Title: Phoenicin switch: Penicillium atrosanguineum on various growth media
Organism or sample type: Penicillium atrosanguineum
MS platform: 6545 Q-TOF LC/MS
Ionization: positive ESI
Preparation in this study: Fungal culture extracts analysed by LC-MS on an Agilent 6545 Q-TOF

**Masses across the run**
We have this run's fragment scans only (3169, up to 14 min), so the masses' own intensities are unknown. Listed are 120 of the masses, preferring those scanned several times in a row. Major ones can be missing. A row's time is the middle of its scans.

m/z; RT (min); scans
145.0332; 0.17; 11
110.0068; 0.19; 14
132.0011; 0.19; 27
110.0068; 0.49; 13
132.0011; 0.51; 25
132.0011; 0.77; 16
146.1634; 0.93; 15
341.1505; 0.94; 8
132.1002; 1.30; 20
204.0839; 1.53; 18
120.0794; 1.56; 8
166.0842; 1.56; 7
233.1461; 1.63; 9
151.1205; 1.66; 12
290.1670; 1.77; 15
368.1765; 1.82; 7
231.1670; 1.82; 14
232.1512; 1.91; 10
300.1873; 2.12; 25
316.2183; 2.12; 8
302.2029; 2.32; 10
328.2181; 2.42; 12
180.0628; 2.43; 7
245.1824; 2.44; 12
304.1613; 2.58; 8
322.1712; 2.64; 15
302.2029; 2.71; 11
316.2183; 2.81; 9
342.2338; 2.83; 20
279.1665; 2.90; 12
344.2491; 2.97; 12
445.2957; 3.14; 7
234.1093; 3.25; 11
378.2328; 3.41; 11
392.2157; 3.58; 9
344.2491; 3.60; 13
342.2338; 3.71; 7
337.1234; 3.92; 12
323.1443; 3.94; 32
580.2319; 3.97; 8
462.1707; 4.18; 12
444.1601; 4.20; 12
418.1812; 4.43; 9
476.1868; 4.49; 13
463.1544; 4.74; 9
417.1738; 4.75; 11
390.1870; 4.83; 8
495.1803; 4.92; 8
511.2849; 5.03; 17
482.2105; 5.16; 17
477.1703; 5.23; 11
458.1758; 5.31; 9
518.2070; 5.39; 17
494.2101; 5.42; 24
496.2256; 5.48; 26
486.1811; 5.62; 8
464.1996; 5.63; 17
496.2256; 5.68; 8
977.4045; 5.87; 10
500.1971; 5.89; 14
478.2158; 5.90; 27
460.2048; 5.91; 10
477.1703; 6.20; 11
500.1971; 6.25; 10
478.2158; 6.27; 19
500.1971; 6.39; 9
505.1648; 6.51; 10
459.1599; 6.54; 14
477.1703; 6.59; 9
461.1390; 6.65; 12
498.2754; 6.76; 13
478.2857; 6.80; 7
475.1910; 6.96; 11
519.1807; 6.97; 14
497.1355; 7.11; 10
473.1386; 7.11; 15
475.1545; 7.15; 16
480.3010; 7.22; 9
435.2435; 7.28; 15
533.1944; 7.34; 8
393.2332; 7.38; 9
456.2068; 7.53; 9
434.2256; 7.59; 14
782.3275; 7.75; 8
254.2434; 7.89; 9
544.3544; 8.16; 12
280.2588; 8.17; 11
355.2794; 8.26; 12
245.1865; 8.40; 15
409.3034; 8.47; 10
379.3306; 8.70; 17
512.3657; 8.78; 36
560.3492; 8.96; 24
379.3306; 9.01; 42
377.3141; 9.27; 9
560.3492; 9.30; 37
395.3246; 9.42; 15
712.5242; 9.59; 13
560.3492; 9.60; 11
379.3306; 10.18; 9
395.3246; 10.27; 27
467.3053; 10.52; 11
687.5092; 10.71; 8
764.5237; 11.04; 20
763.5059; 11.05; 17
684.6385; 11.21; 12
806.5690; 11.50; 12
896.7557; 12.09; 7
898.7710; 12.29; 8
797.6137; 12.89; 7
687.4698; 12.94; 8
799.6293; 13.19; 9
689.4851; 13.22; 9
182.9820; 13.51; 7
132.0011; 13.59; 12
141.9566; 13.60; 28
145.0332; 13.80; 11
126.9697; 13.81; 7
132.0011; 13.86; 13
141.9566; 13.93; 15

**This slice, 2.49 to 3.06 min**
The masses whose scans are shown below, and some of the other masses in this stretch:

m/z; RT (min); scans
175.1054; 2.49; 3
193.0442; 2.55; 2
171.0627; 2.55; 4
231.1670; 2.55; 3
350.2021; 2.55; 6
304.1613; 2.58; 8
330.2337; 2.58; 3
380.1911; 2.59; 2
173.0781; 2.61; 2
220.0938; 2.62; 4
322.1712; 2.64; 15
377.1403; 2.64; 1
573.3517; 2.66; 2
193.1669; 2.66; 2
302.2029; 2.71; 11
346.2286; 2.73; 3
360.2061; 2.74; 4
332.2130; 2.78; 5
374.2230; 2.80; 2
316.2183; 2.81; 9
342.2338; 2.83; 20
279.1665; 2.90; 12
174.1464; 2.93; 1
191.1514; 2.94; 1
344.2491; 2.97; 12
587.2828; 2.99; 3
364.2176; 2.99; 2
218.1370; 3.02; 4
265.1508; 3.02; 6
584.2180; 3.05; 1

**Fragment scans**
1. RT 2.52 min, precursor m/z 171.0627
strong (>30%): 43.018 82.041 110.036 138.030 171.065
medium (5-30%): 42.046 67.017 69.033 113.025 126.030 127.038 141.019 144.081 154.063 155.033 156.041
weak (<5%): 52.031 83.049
Likely formula C8H10O4 ([M+H]+, ion C8H11O4+).
Peaks:
43.018 C2H3O+ (loss of C6H8O3)
67.017 C4H3O+ (loss of C4H8O3)
69.033 C4H5O+ (loss of C4H6O3)
83.049 C5H7O+ (loss of C3H4O3)
110.036 C6H6O2+•
126.030 C6H6O3+•
127.038 C6H7O3+ (loss of C2H4O)
138.030 C7H6O3+•
141.019 C6H5O4+ (loss of C2H6)
154.063 C8H10O3+•
155.033 C7H7O4+ (loss of CH4)
156.041 C7H8O4+•
171.065 C8H11O4+ precursor

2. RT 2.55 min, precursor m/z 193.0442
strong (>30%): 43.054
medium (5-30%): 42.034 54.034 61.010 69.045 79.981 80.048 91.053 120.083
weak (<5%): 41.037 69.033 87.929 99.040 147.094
Elutes with scan 1, and the two masses fit one molecule, C8H10O4, as [M+H]+ there and [M+Na]+ here. Without that clue: Tentative formulas, best first: C5H9N2O6+, score 0.26. Low-mass fragments fit 69.045 C3H5N2+, 54.034 C3H4N+, 42.034 C2H4N+.

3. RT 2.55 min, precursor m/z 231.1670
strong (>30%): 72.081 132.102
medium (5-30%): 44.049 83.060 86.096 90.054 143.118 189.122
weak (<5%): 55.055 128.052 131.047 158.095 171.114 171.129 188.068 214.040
Likely formula C11H22N2O3 ([M+H]+, ion C11H23N2O3+). Likely class: Carboxylic acids and derivatives.
Peaks:
44.049 C2H6N+ (loss of C9H17NO3)
72.081 C4H10N+ (loss of C7H13NO3)
83.060 C4H7N2+ (loss of C7H16O3)
86.096 C5H12N+ (loss of C6H11NO3)
132.102 C6H14NO2+ (loss of C5H9NO)
143.118 C7H15N2O+ (loss of C4H8O2)
171.114 C8H15N2O2+ (loss of C3H8O)
189.122 C8H17N2O3+ (loss of C3H6)

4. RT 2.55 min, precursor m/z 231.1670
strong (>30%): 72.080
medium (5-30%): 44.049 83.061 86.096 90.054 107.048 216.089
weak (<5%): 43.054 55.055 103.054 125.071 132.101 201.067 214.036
Likely formula C11H22N2O3 ([M+H]+, ion C11H23N2O3+). Likely class: Carboxylic acids and derivatives.
Peaks:
44.049 C2H6N+ (loss of C9H17NO3)
72.080 C4H10N+ (loss of C7H13NO3)
83.061 C4H7N2+ (loss of C7H16O3)
86.096 C5H12N+ (loss of C6H11NO3)
103.054 C8H7+
107.048 C7H7O+
132.101 C6H14NO2+ (loss of C5H9NO)

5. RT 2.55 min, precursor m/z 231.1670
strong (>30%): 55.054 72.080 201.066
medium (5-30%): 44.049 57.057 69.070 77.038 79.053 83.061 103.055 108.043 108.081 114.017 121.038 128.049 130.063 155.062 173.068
Unknown.

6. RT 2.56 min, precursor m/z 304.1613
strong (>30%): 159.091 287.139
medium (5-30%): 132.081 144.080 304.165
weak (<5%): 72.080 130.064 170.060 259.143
Low-mass fragments fit 132.081 C9H10N+.

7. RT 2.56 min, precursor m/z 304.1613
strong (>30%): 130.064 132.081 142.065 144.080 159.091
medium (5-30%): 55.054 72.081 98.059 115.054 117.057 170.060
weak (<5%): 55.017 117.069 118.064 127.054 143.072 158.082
Low-mass fragments fit 132.081 C9H10N+, 72.081 C4H10N+, 55.054 C4H7+.

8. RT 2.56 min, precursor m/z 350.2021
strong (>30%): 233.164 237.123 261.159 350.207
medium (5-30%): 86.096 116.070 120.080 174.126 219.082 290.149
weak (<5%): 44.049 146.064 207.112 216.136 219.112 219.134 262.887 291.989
Reads as metal adduct ion.

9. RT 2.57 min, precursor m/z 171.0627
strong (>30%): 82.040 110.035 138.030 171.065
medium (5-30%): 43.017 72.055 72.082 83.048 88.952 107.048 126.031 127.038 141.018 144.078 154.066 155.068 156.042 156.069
Likely formula C8H10O4 ([M+H]+, ion C8H11O4+).
Peaks:
43.017 C2H3O+ (loss of C6H8O3)
83.048 C5H7O+ (loss of C3H4O3)
107.048 C7H7O+ (loss of CH2O2 + H2O)
110.035 C6H6O2+•
126.031 C6H6O3+•
127.038 C6H7O3+ (loss of C2H4O)
138.030 C7H6O3+•
141.018 C6H5O4+ (loss of C2H6)
156.042 C7H8O4+•
171.065 C8H11O4+ precursor

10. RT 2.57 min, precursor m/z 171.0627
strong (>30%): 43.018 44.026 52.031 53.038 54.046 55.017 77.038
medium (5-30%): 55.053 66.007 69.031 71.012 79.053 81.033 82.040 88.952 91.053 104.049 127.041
Low-mass fragments fit 104.049 C7H6N+, 71.012 C3H3O2+, 55.017 C3H3O+, 43.018 C2H3O+.

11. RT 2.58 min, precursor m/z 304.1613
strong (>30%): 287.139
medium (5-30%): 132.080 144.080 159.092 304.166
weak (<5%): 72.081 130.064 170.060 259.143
Low-mass fragments fit 132.080 C9H10N+.

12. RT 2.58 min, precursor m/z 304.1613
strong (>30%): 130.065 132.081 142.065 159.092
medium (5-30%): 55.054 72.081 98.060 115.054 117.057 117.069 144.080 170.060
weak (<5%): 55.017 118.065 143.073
Low-mass fragments fit 132.081 C9H10N+, 72.081 C4H10N+, 55.054 C4H7+.

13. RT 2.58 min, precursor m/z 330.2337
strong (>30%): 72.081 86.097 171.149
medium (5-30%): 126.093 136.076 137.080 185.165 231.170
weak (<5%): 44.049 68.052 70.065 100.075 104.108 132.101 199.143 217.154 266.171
Low-mass fragments fit 86.097 C5H12N+, 72.081 C4H10N+. Commonly read as 86.097 (leucine or isoleucine immonium), though other structures fit.

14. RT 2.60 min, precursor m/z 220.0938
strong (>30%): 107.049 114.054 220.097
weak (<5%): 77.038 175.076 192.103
Ion formula C12H14NO3+; adduct and structure open.
Peaks:
107.049 C7H7O+ (loss of C5H7NO2)
114.054 C5H8NO2+ (loss of C7H6O)
220.097 C12H14NO3+ precursor

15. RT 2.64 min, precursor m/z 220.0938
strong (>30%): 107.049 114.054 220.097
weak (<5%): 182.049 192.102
Ion formula C12H14NO3+; adduct and structure open.
Peaks:
107.049 C7H7O+ (loss of C5H7NO2)
114.054 C5H8NO2+ (loss of C7H6O)
220.097 C12H14NO3+ precursor

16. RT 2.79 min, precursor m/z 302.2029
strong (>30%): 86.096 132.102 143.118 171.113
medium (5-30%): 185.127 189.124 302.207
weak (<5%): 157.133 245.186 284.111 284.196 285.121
Low-mass fragments fit 143.118 C7H15N2O+, 86.096 C5H12N+. Commonly read as 86.096 (leucine or isoleucine immonium), though other structures fit.

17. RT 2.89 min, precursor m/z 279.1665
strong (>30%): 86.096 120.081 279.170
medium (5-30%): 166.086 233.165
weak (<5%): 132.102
Low-mass fragments fit 86.096 C5H12N+. Commonly read as 86.096 (leucine or isoleucine immonium), though other structures fit.

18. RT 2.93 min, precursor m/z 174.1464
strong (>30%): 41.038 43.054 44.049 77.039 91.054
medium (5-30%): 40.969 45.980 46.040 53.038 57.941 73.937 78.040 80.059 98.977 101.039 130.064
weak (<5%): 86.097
Low-mass fragments fit 41.038 C3H5+.

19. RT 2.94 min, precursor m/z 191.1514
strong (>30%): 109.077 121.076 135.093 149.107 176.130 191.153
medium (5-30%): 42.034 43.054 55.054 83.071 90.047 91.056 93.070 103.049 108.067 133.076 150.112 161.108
Likely formula C12H18N2 ([M+H]+, ion C12H19N2+).
Peaks:
42.034 C2H4N+ (loss of C10H15N)
43.054 C3H7+ (loss of C9H12N2)
55.054 C4H7+ (loss of C8H12N2)
90.047 C7H6+•
93.070 C7H9+ (loss of C5H10N2)
109.077 C6H9N2+ (loss of C6H10)
121.076 C7H9N2+ (loss of C5H10)
133.076 C8H9N2+ (loss of C4H10)
149.107 C9H13N2+ (loss of C3H6)
161.108 C10H13N2+ (loss of C2H6)
176.130 C11H16N2+•
191.153 C12H19N2+ precursor

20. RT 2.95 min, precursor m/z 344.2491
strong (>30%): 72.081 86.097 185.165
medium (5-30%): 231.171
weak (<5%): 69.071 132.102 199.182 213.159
Low-mass fragments fit 86.097 C5H12N+, 72.081 C4H10N+. Commonly read as 86.097 (leucine or isoleucine immonium), though other structures fit.

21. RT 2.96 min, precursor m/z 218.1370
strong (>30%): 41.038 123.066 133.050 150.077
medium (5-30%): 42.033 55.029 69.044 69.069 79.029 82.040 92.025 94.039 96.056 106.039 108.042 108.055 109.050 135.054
Low-mass fragments fit 79.029 C4H3N2+, 69.069 C5H9+, 69.044 C3H5N2+, 55.029 C2H3N2+, 42.033 C2H4N+, 41.038 C3H5+.

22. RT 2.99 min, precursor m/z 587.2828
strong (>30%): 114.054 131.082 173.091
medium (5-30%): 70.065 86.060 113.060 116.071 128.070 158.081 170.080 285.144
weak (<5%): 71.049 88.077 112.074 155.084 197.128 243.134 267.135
Low-mass fragments fit 173.091 C7H13N2O3+, 116.071 C5H10NO2+, 114.054 C5H8NO2+, 113.060 C6H9O2+, 86.060 C4H8NO+, 70.065 C4H8N+.

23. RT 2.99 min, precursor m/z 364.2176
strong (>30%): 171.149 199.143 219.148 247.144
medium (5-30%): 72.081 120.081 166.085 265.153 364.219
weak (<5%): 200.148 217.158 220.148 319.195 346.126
Low-mass fragments fit 120.081 C8H10N+, 72.081 C4H10N+. Commonly read as 120.081 (phenylalanine immonium), though other structures fit.

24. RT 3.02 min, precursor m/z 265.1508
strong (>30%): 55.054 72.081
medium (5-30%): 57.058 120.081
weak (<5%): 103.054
Low-mass fragments fit 72.081 C4H10N+, 55.054 C4H7+.

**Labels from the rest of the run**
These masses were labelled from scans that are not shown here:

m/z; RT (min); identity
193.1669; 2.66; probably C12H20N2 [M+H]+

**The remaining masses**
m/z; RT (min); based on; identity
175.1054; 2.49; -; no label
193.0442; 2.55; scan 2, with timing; probably [M+Na]+ of the molecule that gives 171.0627 (C8H10O4)
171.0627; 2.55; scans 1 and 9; probably C8H10O4 [M+H]+
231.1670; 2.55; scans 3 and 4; probably C11H22N2O3 [M+H]+
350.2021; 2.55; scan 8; probably a metal adduct ion
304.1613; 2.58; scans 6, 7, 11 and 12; no label
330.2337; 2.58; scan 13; no label
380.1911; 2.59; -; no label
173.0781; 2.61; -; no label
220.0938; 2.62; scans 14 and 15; C12H14NO3+
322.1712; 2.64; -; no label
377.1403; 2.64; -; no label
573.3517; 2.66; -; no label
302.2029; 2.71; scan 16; no label
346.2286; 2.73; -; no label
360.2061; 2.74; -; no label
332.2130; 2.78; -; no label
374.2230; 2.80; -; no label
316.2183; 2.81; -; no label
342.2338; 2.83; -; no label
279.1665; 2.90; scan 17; no label
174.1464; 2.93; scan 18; no label
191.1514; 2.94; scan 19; probably C12H18N2 [M+H]+
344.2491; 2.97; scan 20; no label
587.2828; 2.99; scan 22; no label
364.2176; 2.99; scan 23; no label
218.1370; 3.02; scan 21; no label
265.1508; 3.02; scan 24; no label
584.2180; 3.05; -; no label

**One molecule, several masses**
- At 2.55 min, 2 masses probably come from one molecule, C8H10O4: 171.0627 [M+H]+ and 193.0442 [M+Na]+.